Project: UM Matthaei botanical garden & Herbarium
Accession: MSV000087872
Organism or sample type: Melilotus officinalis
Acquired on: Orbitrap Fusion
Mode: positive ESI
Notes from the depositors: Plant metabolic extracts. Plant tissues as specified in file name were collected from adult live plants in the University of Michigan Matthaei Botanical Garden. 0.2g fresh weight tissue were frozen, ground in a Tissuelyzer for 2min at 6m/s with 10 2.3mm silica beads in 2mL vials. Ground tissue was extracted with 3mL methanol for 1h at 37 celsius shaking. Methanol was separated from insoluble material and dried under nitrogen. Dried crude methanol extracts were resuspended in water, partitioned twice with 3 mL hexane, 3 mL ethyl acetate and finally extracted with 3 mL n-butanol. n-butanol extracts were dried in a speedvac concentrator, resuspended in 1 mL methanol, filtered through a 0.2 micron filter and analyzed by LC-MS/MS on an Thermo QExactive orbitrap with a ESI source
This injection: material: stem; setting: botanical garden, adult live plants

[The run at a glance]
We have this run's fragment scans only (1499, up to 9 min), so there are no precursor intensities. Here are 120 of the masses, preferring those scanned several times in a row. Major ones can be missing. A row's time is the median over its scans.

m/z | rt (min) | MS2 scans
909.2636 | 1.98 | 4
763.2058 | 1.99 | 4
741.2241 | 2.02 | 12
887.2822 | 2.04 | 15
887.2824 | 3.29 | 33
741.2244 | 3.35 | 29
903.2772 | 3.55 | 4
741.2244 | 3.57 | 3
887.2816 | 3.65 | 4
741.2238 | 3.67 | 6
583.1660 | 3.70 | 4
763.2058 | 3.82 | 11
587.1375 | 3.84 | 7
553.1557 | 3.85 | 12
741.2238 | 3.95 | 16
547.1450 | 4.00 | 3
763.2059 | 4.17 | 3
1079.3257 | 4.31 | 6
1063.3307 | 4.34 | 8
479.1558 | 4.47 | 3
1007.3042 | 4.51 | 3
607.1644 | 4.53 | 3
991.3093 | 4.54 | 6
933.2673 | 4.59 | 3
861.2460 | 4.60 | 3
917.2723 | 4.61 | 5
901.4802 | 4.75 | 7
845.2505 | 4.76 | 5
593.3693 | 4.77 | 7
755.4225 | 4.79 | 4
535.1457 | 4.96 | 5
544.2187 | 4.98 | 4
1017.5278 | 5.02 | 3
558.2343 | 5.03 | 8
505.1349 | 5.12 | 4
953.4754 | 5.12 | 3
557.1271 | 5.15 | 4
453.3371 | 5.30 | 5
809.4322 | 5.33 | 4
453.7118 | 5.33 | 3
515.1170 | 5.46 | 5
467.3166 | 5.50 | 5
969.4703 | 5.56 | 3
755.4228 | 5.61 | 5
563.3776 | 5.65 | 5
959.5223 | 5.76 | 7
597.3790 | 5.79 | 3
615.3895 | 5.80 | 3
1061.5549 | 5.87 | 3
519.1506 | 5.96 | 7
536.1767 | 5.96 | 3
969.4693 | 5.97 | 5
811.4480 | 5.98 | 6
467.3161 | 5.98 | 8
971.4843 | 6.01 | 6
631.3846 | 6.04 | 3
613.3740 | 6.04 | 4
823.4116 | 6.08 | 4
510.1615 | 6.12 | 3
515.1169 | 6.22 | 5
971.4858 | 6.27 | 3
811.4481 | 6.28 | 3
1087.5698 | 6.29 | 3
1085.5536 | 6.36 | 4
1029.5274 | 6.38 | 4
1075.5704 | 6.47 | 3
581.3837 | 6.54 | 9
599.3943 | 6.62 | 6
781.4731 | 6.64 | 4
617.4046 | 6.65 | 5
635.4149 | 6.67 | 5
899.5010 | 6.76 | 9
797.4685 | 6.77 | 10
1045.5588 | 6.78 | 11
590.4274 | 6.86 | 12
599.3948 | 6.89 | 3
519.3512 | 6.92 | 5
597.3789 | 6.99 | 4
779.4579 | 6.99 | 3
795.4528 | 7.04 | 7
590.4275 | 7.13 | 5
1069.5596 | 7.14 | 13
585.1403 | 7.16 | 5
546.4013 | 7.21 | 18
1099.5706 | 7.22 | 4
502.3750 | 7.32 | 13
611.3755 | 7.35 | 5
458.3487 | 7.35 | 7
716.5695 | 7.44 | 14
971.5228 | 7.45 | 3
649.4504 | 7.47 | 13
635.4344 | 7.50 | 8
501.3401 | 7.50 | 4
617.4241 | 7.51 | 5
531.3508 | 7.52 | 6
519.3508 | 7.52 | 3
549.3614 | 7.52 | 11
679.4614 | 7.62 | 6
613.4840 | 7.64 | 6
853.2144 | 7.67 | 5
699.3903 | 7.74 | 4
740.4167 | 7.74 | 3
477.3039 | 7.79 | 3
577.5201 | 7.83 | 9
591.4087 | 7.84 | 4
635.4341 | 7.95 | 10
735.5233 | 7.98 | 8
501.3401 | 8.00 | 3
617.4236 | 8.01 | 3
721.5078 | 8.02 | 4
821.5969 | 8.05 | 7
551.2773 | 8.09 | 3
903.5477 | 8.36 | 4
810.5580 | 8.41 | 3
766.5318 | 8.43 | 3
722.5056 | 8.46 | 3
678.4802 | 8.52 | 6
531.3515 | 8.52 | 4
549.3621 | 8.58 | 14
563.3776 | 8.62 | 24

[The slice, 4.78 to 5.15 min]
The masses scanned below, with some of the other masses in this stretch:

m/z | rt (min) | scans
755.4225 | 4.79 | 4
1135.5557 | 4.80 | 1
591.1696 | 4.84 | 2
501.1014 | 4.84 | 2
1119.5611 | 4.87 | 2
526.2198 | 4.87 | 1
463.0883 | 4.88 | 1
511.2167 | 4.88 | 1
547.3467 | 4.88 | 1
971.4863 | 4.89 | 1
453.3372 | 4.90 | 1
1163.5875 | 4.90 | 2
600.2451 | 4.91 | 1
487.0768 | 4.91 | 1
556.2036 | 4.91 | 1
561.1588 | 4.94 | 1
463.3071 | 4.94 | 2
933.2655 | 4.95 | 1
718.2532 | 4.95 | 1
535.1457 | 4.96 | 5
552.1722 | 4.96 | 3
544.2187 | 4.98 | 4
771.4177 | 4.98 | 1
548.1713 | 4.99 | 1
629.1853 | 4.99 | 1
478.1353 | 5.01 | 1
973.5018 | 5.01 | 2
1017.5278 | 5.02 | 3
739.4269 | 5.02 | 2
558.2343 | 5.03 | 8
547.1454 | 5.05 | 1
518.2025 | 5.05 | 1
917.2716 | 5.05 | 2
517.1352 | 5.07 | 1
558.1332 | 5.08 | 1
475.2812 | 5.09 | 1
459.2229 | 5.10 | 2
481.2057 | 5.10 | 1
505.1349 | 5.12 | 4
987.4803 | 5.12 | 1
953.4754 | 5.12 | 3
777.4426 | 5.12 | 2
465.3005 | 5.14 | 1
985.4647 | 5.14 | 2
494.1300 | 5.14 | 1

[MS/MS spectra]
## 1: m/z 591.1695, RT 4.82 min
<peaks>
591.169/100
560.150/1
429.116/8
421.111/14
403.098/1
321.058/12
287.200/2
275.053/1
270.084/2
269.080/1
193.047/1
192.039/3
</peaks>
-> Best ion formula, uncertain: C26H32NaO14+.
Peak formulas, by exact mass: 192.039 C8H9NaO4+•; 193.047 C8H10NaO4+; 269.080 C16H13O4+; 275.053 C12H12NaO6+; 287.200 C19H27O2+; 321.058 C13H14NaO8+; 403.098 C18H20NaO9+; 421.111 C18H22NaO10+; 429.116 C20H22NaO9+; 591.169 C26H32NaO14+ (precursor)
Ranked candidates for C26H32O14 [M+Na]+: Mulberroside A, OCC1OC(Oc2cc(O)cc(C=Cc3ccc(OC4OC(CO)C(O)C(O)C4O)cc3O)c2)C(O)C(O)C1O, p=20%; none of these, p=80%

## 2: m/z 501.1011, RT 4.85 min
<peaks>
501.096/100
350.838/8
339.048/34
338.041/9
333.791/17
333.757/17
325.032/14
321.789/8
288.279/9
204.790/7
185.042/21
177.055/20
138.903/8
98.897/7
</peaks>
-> Neutral losses: C6H10O5 to 339.048. Ranked ion formulas (unconfirmed): C22H22NaO12+ 0.32; C18H22N4O11P+ 0.14.

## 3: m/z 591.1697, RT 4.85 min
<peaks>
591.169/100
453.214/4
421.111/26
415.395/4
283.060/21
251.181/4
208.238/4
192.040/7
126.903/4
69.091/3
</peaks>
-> Best ion formula, uncertain: C26H32NaO14+.
Peak formulas, by exact mass: 192.040 C8H9NaO4+•; 283.060 C16H11O5+; 421.111 C18H22NaO10+; 591.169 C26H32NaO14+ (precursor)

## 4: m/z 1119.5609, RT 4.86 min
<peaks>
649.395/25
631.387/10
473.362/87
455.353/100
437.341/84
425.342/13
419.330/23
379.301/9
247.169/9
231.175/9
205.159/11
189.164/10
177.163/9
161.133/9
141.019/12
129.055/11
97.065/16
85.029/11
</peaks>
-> [M+H]+ of C54H86O24; a weak lead is CC1OC(OC2C(OC3C(OC4CCC5(C)C(CCC6(C)C5CC=C5C7CC(C)(COC8OC(CO)C(O)C(O)C8O)CC(=O)C7(C)CCC56C)C4(C)CO)OC(C(=O)O)C(O)C3O)OC(CO)C(O)C2O)C(O)C(O)C1O or something close to it.
Peak formulas, by exact mass: 85.029 C4H5O2+; 97.065 C6H9O+; 129.055 C6H9O3+; 141.019 C6H5O4+; 161.133 C12H17+; 177.163 C13H21+; 189.164 C14H21+; 205.159 C14H21O+; 231.175 C16H23O+; 247.169 C16H23O2+; 379.301 C27H39O+; 419.330 C30H43O+; 425.342 C29H45O2+; 437.341 C30H45O2+; 455.353 C30H47O3+; 473.362 C30H49O4+; 649.395 C36H57O10+
Ranked candidates for C54H86O24 [M+H]+: CC1OC(OC2C(OC3C(OC4CCC5(C)C(CCC6(C)C5CC=C5C7CC(C)(COC8OC(CO)C(O)C(O)C8O)CC(=O)C7(C)CCC56C)C4(C)CO)OC(C(=O)O)C(O)C3O)OC(CO)C(O)C2O)C(O)C(O)C1O, p=11%; none of these, p=89%

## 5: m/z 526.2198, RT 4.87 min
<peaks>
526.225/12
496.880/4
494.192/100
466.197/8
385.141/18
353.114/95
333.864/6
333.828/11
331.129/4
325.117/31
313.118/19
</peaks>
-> Best ion formula, uncertain: C27H32N3O8+.
Peak formulas, by exact mass: 313.118 C17H17N2O4+; 325.117 C18H17N2O4+; 331.129 C17H19N2O5+; 353.114 C19H17N2O5+; 385.141 C20H21N2O6+; 466.197 C25H28N3O6+ (C2H4O2 lost); 494.192 C26H28N3O7+ (CH4O lost); 526.225 C27H32N3O8+ (precursor)

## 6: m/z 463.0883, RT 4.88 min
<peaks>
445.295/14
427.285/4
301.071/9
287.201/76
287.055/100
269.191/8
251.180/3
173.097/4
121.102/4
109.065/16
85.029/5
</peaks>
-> Ion C21H19O12+, likely [M+H]+ of C21H18O12; structure open.
Peak formulas, by exact mass: 85.029 C4H5O2+; 109.065 C7H9O+; 121.102 C9H13+; 287.055 C15H11O6+; 301.071 C16H13O6+
Ranked candidates for C21H18O12 [M+H]+: Scutellarein-7-glucuronide, O=C(O)C1OC(Oc2cc3oc(-c4ccc(O)cc4)cc(=O)c3c(O)c2O)C(O)C(O)C1O, p=23%; Luteolin 7-glucuronide, O=C(O)C1OC(Oc2cc(O)c3c(=O)cc(-c4ccc(O)c(O)c4)oc3c2)C(O)C(O)C1O, p=3%; none of these, p=74%

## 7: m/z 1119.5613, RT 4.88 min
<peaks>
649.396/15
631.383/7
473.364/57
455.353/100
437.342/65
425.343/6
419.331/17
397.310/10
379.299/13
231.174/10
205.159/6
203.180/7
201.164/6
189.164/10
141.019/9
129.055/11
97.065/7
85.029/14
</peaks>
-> [M+H]+ of C54H86O24; a weak lead is CC1OC(OC2C(OC3C(OC4CCC5(C)C(CCC6(C)C5CC=C5C7CC(C)(COC8OC(CO)C(O)C(O)C8O)CC(=O)C7(C)CCC56C)C4(C)CO)OC(C(=O)O)C(O)C3O)OC(CO)C(O)C2O)C(O)C(O)C1O or something close to it.
Peak formulas, by exact mass: 85.029 C4H5O2+; 97.065 C6H9O+; 129.055 C6H9O3+; 141.019 C6H5O4+; 189.164 C14H21+; 201.164 C15H21+; 203.180 C15H23+; 205.159 C14H21O+; 231.174 C16H23O+; 379.299 C27H39O+; 397.310 C27H41O2+; 419.331 C30H43O+; 425.343 C29H45O2+; 437.342 C30H45O2+; 455.353 C30H47O3+; 473.364 C30H49O4+; 631.383 C36H55O9+; 649.396 C36H57O10+
Ranked candidates for C54H86O24 [M+H]+: CC1OC(OC2C(OC3C(OC4CCC5(C)C(CCC6(C)C5CC=C5C7CC(C)(COC8OC(CO)C(O)C(O)C8O)CC(=O)C7(C)CCC56C)C4(C)CO)OC(C(=O)O)C(O)C3O)OC(CO)C(O)C2O)C(O)C(O)C1O, p=11%; none of these, p=89%

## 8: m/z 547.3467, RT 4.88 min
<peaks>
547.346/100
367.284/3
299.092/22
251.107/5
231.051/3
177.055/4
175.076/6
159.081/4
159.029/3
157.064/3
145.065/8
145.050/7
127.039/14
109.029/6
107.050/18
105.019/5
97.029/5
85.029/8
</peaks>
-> Best ion formula, uncertain: C26H52NaO10+. This scan alone may not settle the call.
Peak formulas, by exact mass: 85.029 C4H5O2+; 97.029 C5H5O2+; 105.019 C3H5O4+; 107.050 C7H7O+; 109.029 C6H5O2+; 127.039 C6H7O3+; 145.050 C6H9O4+; 145.065 C10H9O+; 157.064 C11H9O+; 159.029 C6H7O5+; 159.081 C11H11O+; 175.076 C11H11O2+; 177.055 C10H9O3+; 231.051 C9H11O7+; 367.284 C20H40NaO4+; 547.346 C26H52NaO10+ (precursor)

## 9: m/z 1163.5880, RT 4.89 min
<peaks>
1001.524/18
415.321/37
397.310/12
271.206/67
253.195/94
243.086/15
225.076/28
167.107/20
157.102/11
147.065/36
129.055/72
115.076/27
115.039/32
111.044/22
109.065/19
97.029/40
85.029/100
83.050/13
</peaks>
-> Ion C56H91O25+, likely [M+H]+ of C56H90O25; structure open.
Peak formulas, by exact mass: 83.050 C5H7O+; 85.029 C4H5O2+; 97.029 C5H5O2+; 109.065 C7H9O+; 111.044 C6H7O2+; 115.039 C5H7O3+; 115.076 C6H11O2+; 129.055 C6H9O3+; 147.065 C6H11O4+; 157.102 C12H13+; 167.107 C10H15O2+; 225.076 C11H13O5+; 243.086 C11H15O6+; 253.195 C19H25+; 271.206 C19H27O+; 397.310 C27H41O2+; 415.321 C27H43O3+

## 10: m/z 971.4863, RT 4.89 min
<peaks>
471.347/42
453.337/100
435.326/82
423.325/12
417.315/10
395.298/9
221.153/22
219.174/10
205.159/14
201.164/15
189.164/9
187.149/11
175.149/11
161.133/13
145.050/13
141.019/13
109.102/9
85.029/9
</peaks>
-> Composition C48H75O20+; not identified further.
Peak formulas, by exact mass: 85.029 C4H5O2+; 109.102 C8H13+; 141.019 C6H5O4+; 145.050 C6H9O4+; 161.133 C12H17+; 175.149 C13H19+; 187.149 C14H19+; 189.164 C14H21+; 201.164 C15H21+; 205.159 C14H21O+; 219.174 C15H23O+; 221.153 C14H21O2+; 417.315 C30H41O+; 423.325 C29H43O2+; 435.326 C30H43O2+; 453.337 C30H45O3+; 471.347 C30H47O4+

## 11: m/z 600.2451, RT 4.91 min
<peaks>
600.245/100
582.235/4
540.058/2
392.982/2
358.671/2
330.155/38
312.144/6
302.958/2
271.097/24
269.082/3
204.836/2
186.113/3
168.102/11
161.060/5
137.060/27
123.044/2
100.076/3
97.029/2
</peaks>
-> Neutral losses: H2O to 582.235. Ranked ion formulas (unconfirmed): C31H38NO11+ 0.77. Top candidate: [M+H]+ of C31H37NO11. Assuming C31H38NO11+: fragments: 582.235 C31H36NO10+, 330.155 C15H24NO7+, 312.144 C15H22NO6+, 271.097 C16H15O4+, 269.082 C16H13O4+, 186.113 C9H16NO3+, 168.102 C9H14NO2+, 161.060 C10H9O2+, 137.060 C8H9O2+, 123.044 C7H7O2+, 100.076 C5H10NO+, 97.029 C5H5O2+.

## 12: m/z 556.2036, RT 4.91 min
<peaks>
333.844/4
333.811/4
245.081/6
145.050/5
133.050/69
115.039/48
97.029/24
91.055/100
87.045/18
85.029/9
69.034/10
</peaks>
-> Ion C25H34NO13+, likely [M+NH4]+ of C25H30O13; structure open.
Peak formulas, by exact mass: 69.034 C4H5O+; 85.029 C4H5O2+; 87.045 C4H7O2+; 91.055 C7H7+; 97.029 C5H5O2+; 115.039 C5H7O3+; 133.050 C5H9O4+; 145.050 C6H9O4+; 245.081 C14H13O4+
Ranked candidates for C25H30O13 [M+NH4]+: O=C(OCc1ccccc1)c1c(O)cccc1OC1OC(COC2OCC(O)(CO)C2O)C(O)C(O)C1O, p=7%; O=C(OCc1ccccc1)c1c(O)cccc1OC1OC(CO)C(O)C(O)C1OC1OCC(O)(CO)C1O, p=4%; none of these, p=89%

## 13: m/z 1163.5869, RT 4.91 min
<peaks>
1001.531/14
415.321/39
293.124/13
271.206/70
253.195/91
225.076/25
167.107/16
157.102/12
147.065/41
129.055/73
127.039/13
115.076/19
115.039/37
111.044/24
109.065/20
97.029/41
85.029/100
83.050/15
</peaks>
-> Ion C56H91O25+, likely [M+H]+ of C56H90O25; structure open.
Peak formulas, by exact mass: 83.050 C5H7O+; 85.029 C4H5O2+; 97.029 C5H5O2+; 109.065 C7H9O+; 111.044 C6H7O2+; 115.039 C5H7O3+; 115.076 C6H11O2+; 127.039 C6H7O3+; 129.055 C6H9O3+; 147.065 C6H11O4+; 157.102 C12H13+; 167.107 C10H15O2+; 225.076 C11H13O5+; 253.195 C19H25+; 271.206 C19H27O+; 293.124 C12H21O8+; 415.321 C27H43O3+; 1001.531 C50H81O20+

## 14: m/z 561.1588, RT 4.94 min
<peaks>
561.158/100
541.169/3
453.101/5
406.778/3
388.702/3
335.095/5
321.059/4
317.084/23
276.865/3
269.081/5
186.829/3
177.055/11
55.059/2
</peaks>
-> Appears at about the same time as scan 12, and the two masses fit one molecule, C25H30O13, as [M+NH4]+ there and [M+Na]+ here. So this ion is probably C25H30NaO13+.
Peak formulas, by exact mass: 177.055 C10H9O3+; 269.081 C16H13O4+; 317.084 C11H18NaO9+; 321.059 C13H14NaO8+; 335.095 C11H20NaO10+; 453.101 C18H22NaO12+; 561.158 C25H30NaO13+ (precursor)

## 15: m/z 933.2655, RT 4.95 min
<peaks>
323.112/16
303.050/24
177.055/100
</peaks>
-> Composition C43H49O23+; not identified further.
Peak formulas, by exact mass: 177.055 C10H9O3+; 303.050 C15H11O7+; 323.112 C16H19O7+

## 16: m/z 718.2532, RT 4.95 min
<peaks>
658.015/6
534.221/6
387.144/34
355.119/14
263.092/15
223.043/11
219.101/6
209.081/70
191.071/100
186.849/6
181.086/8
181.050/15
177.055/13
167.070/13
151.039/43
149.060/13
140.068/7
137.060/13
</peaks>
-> Ranked ion formulas (unconfirmed): C29H45NNaO18+ 0.40.

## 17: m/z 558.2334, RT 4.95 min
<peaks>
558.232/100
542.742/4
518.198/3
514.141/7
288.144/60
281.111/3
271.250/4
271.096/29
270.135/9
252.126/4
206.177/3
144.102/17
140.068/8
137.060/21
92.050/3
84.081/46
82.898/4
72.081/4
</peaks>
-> Small ions: 92.050 C6H6N+, 84.081 C5H10N+, 72.081 C4H10N+.

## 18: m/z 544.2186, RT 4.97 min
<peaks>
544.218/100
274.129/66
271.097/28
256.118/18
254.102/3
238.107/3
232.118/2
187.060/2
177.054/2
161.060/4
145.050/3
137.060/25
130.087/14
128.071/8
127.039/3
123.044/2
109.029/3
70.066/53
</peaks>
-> Best ion formula, uncertain: C28H34NO10+. This scan alone may not settle the call.
Peak formulas, by exact mass: 70.066 C4H8N+; 127.039 C6H7O3+; 128.071 C6H10NO2+; 130.087 C6H12NO2+; 137.060 C8H9O2+; 145.050 C6H9O4+; 161.060 C10H9O2+; 238.107 C12H16NO4+; 254.102 C12H16NO5+; 256.118 C12H18NO5+; 271.097 C16H15O4+; 274.129 C12H20NO6+; 544.218 C28H34NO10+ (precursor)

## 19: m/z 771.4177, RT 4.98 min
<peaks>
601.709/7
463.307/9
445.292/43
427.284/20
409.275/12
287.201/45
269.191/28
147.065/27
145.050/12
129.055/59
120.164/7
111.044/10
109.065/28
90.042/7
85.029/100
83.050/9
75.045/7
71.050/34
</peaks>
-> Best ion formula, uncertain: C39H63O15+.
Peak formulas, by exact mass: 71.050 C4H7O+; 75.045 C3H7O2+; 83.050 C5H7O+; 85.029 C4H5O2+; 109.065 C7H9O+; 111.044 C6H7O2+; 129.055 C6H9O3+; 145.050 C6H9O4+; 147.065 C6H11O4+; 269.191 C19H25O+; 287.201 C19H27O2+; 409.275 C27H37O3+; 427.284 C27H39O4+; 463.307 C27H43O6+

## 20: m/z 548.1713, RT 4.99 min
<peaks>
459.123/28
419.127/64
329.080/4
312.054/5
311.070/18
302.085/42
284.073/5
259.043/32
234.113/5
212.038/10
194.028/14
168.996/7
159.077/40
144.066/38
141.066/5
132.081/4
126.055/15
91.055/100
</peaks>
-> Neutral losses: C5H7NO3 to 419.127. Small ions: 159.077 C6H11N2O3+, 144.066 C6H10NO3+, 141.066 C6H9N2O2+, 126.055 C6H8NO2+, 91.055 C7H7+.

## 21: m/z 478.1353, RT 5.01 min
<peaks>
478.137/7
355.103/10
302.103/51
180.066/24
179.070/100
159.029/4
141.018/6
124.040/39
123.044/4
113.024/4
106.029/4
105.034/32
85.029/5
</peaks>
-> Best ion formula, uncertain: C22H24NO11+.
Peak formulas, by exact mass: 85.029 C4H5O2+; 105.034 C7H5O+; 123.044 C7H7O2+; 124.040 C6H6NO2+; 141.018 C6H5O4+; 159.029 C6H7O5+; 179.070 C10H11O3+; 180.066 C9H10NO3+; 302.103 C16H16NO5+; 355.103 C16H19O9+; 478.137 C22H24NO11+ (precursor)

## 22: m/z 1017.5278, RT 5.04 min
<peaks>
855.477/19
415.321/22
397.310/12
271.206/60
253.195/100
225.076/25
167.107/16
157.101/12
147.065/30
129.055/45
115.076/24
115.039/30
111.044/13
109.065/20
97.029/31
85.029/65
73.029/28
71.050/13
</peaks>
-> [M+H-H2O]+ of C50H82O22; a weak lead is coreajaponins A, CC(CCC1(O)OC2CC3C4CC=C5CC(OC6OC(CO)C(OC7OCC(O)C(O)C7O)C(O)C6OC6OC(C)C(O)C(O)C6O)CCC5(C)C4CCC3(C)C2C1C)COC1OC(CO)C(O)C(O)C1O or something close to it.
Peak formulas, by exact mass: 71.050 C4H7O+; 73.029 C3H5O2+; 85.029 C4H5O2+; 97.029 C5H5O2+; 109.065 C7H9O+; 111.044 C6H7O2+; 115.039 C5H7O3+; 115.076 C6H11O2+; 129.055 C6H9O3+; 147.065 C6H11O4+; 157.101 C12H13+; 167.107 C10H15O2+; 225.076 C11H13O5+; 253.195 C19H25+; 271.206 C19H27O+; 397.310 C27H41O2+; 415.321 C27H43O3+; 855.477 C44H71O16+

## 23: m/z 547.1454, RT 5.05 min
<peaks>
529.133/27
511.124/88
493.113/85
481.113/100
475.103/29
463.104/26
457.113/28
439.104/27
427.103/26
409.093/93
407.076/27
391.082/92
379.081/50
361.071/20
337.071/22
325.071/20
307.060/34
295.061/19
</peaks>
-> Ion C26H27O13+, likely [M+H]+ of C26H26O13; structure open.
Peak formulas, by exact mass: 295.061 C17H11O5+; 307.060 C18H11O5+; 325.071 C18H13O6+; 337.071 C19H13O6+; 379.081 C21H15O7+; 409.093 C22H17O8+; 427.103 C22H19O9+; 439.104 C23H19O9+; 457.113 C23H21O10+ (C3H6O3 lost); 463.104 C25H19O9+; 475.103 C26H19O9+; 481.113 C25H21O10+; 493.113 C26H21O10+ (3 H2O lost); 511.124 C26H23O11+ (2 H2O lost); 529.133 C26H25O12+ (H2O lost)
Ranked candidates for C26H28O14 [M+H-H2O]+: Schaftoside, O=c1cc(-c2ccc(O)cc2)oc2c(C3OCC(O)C(O)C3O)c(O)c(C3OC(CO)C(O)C(O)C3O)c(O)c12, p=9%; Isoschaftoside, O=c1cc(-c2ccc(O)cc2)oc2c(C3OC(CO)C(O)C(O)C3O)c(O)c(C3OCC(O)C(O)C3O)c(O)c12, p=4%; none of these, p=87%

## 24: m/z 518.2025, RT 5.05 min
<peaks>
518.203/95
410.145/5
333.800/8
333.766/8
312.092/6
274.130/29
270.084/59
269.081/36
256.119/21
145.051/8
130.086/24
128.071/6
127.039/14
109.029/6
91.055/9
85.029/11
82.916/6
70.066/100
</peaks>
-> Small ions: 130.086 C6H12NO2+, 128.071 C6H10NO2+, 127.039 C6H7O3+, 109.029 C6H5O2+, 91.055 C7H7+, 85.029 C4H5O2+, 70.066 C4H8N+.

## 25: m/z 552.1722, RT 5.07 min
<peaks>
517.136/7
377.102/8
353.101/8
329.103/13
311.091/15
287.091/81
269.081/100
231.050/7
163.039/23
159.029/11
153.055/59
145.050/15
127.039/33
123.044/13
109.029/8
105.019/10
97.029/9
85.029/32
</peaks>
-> Ion C25H30NO13+, likely [M+NH4]+ of C25H26O13; structure open. Likely class: Isoflavonoids.
Peak formulas, by exact mass: 85.029 C4H5O2+; 97.029 C5H5O2+; 105.019 C3H5O4+; 109.029 C6H5O2+; 123.044 C7H7O2+; 127.039 C6H7O3+; 145.050 C6H9O4+; 153.055 C8H9O3+; 159.029 C6H7O5+; 163.039 C9H7O3+; 231.050 C9H11O7+; 269.081 C16H13O4+; 287.091 C16H15O5+; 311.091 C18H15O5+; 329.103 C18H17O6+; 353.101 C20H17O6+; 377.102 C22H17O6+; 517.136 C25H25O12+ (H2O + NH3 lost)

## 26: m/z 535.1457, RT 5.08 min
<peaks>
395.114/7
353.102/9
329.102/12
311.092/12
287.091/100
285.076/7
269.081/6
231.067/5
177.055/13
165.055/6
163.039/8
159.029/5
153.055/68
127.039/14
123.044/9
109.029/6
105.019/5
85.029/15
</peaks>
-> Comes out with scan 25, and together they fit one molecule, C25H26O13, as [M+NH4]+ there and [M+H]+ here. The ion is then C25H27O13+.
Peak formulas, by exact mass: 85.029 C4H5O2+; 105.019 C3H5O4+; 123.044 C7H7O2+; 127.039 C6H7O3+; 153.055 C8H9O3+; 159.029 C6H7O5+; 163.039 C9H7O3+; 165.055 C9H9O3+; 177.055 C10H9O3+; 285.076 C16H13O5+; 287.091 C16H15O5+; 311.092 C18H15O5+; 329.102 C18H17O6+; 353.102 C20H17O6+; 395.114 C22H19O7+

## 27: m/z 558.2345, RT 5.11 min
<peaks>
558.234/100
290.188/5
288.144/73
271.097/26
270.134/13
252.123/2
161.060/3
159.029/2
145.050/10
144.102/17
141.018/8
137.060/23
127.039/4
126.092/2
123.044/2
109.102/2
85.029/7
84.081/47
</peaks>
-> Ranked ion formulas (unconfirmed): C29H36NO10+ 0.59. Assuming C29H36NO10+: peaks explained: 288.144 C13H22NO6+, 271.097 C16H15O4+, 270.134 C13H20NO5+, 161.060 C10H9O2+, 145.050 C6H9O4+, 141.018 C6H5O4+, 137.060 C8H9O2+, 127.039 C6H7O3+, 85.029 C4H5O2+.

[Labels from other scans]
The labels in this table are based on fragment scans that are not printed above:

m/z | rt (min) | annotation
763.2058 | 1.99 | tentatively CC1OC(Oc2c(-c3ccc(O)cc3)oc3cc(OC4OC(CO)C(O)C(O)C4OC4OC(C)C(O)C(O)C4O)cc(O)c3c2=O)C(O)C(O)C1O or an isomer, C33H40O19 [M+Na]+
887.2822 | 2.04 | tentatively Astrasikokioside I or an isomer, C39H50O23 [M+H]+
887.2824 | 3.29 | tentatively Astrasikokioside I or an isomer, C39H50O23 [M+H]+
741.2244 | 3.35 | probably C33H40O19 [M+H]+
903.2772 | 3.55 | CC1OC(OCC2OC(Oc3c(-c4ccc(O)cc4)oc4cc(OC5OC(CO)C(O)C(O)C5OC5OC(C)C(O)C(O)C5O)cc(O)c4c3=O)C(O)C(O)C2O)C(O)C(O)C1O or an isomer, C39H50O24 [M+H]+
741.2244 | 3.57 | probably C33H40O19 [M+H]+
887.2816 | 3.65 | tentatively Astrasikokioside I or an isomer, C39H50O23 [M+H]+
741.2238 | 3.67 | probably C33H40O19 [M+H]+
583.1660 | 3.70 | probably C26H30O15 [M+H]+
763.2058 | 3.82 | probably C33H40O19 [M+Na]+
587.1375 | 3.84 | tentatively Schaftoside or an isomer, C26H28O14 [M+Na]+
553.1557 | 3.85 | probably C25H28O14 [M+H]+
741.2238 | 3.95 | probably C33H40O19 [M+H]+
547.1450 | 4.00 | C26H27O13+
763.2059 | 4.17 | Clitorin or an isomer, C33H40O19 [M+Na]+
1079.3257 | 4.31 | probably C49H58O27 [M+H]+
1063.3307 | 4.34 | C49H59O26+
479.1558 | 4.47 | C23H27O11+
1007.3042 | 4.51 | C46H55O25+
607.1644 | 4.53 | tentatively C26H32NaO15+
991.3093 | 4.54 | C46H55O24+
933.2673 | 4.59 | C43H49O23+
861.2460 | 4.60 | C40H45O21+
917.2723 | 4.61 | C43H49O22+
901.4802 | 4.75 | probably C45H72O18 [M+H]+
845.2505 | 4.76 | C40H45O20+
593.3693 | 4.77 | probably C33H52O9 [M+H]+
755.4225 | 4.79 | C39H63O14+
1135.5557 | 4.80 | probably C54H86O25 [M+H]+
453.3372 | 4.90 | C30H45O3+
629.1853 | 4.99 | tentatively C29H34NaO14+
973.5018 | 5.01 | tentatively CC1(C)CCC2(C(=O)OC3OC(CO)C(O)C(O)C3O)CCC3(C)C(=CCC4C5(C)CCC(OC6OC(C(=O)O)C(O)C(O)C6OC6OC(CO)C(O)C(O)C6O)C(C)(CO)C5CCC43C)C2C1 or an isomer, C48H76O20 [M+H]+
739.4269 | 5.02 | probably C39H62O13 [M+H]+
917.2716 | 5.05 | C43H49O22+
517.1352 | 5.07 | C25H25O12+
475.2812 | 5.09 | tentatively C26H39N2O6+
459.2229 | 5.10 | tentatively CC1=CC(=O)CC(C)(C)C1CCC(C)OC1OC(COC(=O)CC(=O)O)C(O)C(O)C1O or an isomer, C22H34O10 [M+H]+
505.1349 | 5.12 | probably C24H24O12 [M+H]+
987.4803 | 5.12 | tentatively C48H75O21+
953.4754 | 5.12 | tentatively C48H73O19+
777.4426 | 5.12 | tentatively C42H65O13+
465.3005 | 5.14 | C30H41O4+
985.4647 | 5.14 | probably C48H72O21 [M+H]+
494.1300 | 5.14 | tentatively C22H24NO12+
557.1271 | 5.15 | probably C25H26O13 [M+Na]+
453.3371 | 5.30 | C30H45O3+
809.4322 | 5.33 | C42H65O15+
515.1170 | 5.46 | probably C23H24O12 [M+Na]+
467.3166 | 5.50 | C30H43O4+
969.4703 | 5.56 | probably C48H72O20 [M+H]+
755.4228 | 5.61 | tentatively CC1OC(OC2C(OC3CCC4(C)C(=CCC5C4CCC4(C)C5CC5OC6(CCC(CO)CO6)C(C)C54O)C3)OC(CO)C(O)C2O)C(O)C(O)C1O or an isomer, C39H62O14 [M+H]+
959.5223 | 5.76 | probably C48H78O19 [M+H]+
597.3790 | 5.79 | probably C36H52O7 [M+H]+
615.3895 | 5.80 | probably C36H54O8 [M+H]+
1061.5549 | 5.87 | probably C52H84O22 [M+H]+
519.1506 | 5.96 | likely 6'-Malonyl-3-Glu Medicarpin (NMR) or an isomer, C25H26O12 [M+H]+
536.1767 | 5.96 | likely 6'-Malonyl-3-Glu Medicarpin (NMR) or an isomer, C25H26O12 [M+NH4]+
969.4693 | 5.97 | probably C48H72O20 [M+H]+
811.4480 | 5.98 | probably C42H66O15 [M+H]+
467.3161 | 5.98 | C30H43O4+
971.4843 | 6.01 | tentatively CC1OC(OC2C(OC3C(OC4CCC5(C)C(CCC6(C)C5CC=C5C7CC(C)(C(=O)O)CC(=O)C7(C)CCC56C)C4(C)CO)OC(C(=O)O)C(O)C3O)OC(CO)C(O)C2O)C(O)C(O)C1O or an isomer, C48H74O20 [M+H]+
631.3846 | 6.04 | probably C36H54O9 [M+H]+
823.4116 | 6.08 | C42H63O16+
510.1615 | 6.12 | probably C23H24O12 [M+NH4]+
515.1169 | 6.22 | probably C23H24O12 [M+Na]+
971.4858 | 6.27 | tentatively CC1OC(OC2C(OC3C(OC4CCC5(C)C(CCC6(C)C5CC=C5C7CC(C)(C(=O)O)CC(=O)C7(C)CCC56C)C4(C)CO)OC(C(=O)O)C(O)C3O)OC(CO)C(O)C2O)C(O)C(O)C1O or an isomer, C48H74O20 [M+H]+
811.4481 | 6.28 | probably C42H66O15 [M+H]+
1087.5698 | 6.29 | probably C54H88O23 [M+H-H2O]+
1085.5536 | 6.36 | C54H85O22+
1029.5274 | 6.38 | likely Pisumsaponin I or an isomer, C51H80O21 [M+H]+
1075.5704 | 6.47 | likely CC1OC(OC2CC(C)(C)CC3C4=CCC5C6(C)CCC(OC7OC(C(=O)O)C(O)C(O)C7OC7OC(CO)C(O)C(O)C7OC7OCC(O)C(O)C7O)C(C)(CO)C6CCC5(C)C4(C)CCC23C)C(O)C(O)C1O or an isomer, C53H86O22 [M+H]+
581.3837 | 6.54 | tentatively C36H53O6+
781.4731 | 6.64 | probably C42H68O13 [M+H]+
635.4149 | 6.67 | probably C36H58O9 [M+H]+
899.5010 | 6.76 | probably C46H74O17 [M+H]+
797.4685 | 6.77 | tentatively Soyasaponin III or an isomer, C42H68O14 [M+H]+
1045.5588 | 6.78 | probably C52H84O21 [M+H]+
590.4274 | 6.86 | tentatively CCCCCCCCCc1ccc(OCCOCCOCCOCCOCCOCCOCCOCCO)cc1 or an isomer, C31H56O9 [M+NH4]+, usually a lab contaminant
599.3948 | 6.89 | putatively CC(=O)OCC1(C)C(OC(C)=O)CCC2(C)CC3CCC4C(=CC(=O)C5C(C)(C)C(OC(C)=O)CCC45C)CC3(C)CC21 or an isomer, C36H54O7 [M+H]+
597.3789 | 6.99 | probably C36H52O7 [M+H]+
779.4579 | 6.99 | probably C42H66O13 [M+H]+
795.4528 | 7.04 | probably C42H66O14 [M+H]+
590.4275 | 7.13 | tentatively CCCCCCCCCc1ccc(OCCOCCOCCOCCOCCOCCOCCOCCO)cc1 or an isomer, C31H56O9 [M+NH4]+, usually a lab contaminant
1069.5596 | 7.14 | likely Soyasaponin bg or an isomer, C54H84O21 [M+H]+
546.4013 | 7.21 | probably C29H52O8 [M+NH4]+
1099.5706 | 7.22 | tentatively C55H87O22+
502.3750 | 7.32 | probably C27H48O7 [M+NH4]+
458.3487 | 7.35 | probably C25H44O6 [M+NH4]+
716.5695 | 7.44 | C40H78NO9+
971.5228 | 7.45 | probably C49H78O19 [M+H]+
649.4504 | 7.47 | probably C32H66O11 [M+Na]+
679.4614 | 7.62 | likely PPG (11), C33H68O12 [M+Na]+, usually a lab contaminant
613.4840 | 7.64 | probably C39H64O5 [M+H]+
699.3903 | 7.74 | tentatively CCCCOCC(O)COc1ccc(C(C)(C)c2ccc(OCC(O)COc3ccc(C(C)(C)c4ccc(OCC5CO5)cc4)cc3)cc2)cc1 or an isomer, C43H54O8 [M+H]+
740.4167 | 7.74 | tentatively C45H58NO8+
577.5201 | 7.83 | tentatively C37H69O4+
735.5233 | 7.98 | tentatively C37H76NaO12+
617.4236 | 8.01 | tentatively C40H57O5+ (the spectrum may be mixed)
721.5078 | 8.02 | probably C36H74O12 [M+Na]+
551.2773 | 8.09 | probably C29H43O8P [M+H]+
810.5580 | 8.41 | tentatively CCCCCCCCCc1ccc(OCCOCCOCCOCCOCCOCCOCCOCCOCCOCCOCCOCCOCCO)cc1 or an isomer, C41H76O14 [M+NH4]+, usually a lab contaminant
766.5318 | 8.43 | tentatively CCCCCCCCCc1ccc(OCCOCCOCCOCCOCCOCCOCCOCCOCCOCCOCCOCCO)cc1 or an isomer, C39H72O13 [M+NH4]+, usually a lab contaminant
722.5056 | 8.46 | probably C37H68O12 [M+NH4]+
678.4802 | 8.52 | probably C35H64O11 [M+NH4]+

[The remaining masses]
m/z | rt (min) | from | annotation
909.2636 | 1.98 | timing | probably [M+Na]+ of the molecule that gives 887.2822 (tentatively Astrasikokioside I or an isomer)
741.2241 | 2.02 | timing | probably [M+H]+ of the molecule that gives 763.2058 (C33H40O19)
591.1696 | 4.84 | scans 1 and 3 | tentatively C26H32NaO14+
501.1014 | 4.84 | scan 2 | no label
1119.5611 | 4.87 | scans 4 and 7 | tentatively CC1OC(OC2C(OC3C(OC4CCC5(C)C(CCC6(C)C5CC=C5C7CC(C)(COC8OC(CO)C(O)C(O)C8O)CC(=O)C7(C)CCC56C)C4(C)CO)OC(C(=O)O)C(O)C3O)OC(CO)C(O)C2O)C(O)C(O)C1O or an isomer, C54H86O24 [M+H]+
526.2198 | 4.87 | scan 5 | tentatively C27H32N3O8+
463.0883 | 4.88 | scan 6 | probably C21H18O12 [M+H]+
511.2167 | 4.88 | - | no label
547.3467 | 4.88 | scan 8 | tentatively C26H52NaO10+
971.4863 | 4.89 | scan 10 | C48H75O20+
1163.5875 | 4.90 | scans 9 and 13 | probably C56H90O25 [M+H]+
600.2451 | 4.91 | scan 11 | no label
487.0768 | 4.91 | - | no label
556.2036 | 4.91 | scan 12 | probably C25H30O13 [M+NH4]+
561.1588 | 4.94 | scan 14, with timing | probably [M+Na]+ of the molecule that gives 556.2036 (C25H30O13)
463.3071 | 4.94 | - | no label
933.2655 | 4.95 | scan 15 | C43H49O23+
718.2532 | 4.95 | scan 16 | no label
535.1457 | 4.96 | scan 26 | probably C25H26O13 [M+H]+
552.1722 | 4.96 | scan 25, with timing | probably [M+NH4]+ of the molecule that gives 535.1457 (C25H26O13)
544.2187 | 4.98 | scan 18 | tentatively C28H34NO10+
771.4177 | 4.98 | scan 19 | tentatively C39H63O15+
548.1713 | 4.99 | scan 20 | no label
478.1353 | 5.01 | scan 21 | tentatively C22H24NO11+
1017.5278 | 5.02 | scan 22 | tentatively coreajaponins A or an isomer, C50H82O22 [M+H-H2O]+
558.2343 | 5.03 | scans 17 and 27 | no label
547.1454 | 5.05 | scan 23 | probably C26H26O13 [M+H]+
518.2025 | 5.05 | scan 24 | no label
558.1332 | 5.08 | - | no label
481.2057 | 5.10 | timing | probably [M+Na]+ of the molecule that gives 459.2229 (C22H34O10)
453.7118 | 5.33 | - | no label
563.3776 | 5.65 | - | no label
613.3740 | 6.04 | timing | probably [M+H-H2O]+ of the molecule that gives 631.3846 (C36H54O9)
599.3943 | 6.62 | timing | probably [M+H-2H2O]+ of the molecule that gives 635.4149 (C36H58O9)
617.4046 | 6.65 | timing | probably [M+H-H2O]+ of the molecule that gives 635.4149 (C36H58O9)
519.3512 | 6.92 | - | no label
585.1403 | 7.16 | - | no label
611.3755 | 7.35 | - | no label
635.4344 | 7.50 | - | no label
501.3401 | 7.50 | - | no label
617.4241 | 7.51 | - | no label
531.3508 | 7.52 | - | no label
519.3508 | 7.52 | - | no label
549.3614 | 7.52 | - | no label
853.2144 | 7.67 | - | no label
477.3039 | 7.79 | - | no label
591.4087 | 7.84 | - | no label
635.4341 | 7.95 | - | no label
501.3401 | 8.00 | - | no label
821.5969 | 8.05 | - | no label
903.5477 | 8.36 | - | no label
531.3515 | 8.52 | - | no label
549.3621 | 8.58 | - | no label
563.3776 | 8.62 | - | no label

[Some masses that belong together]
- At 1.99 min, 2 masses probably come from one molecule, tentatively CC1OC(Oc2c(-c3ccc(O)cc3)oc3cc(OC4OC(CO)C(O)C(O)C4OC4OC(C)C(O)C(O)C4O)cc(O)c3c2=O)C(O)C(O)C1O or an isomer (C33H40O19): 763.2058 [M+Na]+ and 741.2241 [M+H]+.
- At 2.04 min, 2 masses probably come from one molecule, tentatively Astrasikokioside I or an isomer (C39H50O23): 887.2822 [M+H]+ and 909.2636 [M+Na]+.
- At 4.91 min, 2 masses probably come from one molecule, C25H30O13: 556.2036 [M+NH4]+ and 561.1588 [M+Na]+.
- At 4.96 min, 2 masses probably come from one molecule, C25H26O13: 535.1457 [M+H]+ and 552.1722 [M+NH4]+.
- At 5.10 min, 2 masses probably come from one molecule, tentatively CC1=CC(=O)CC(C)(C)C1CCC(C)OC1OC(COC(=O)CC(=O)O)C(O)C(O)C1O or an isomer (C22H34O10): 459.2229 [M+H]+ and 481.2057 [M+Na]+.
- At 6.04 min, 2 masses probably come from one molecule, C36H54O9: 631.3846 [M+H]+ and 613.3740 [M+H-H2O]+.
- At 6.67 min, 3 masses probably come from one molecule, C36H58O9: 635.4149 [M+H]+, 617.4046 [M+H-H2O]+ and 599.3943 [M+H-2H2O]+.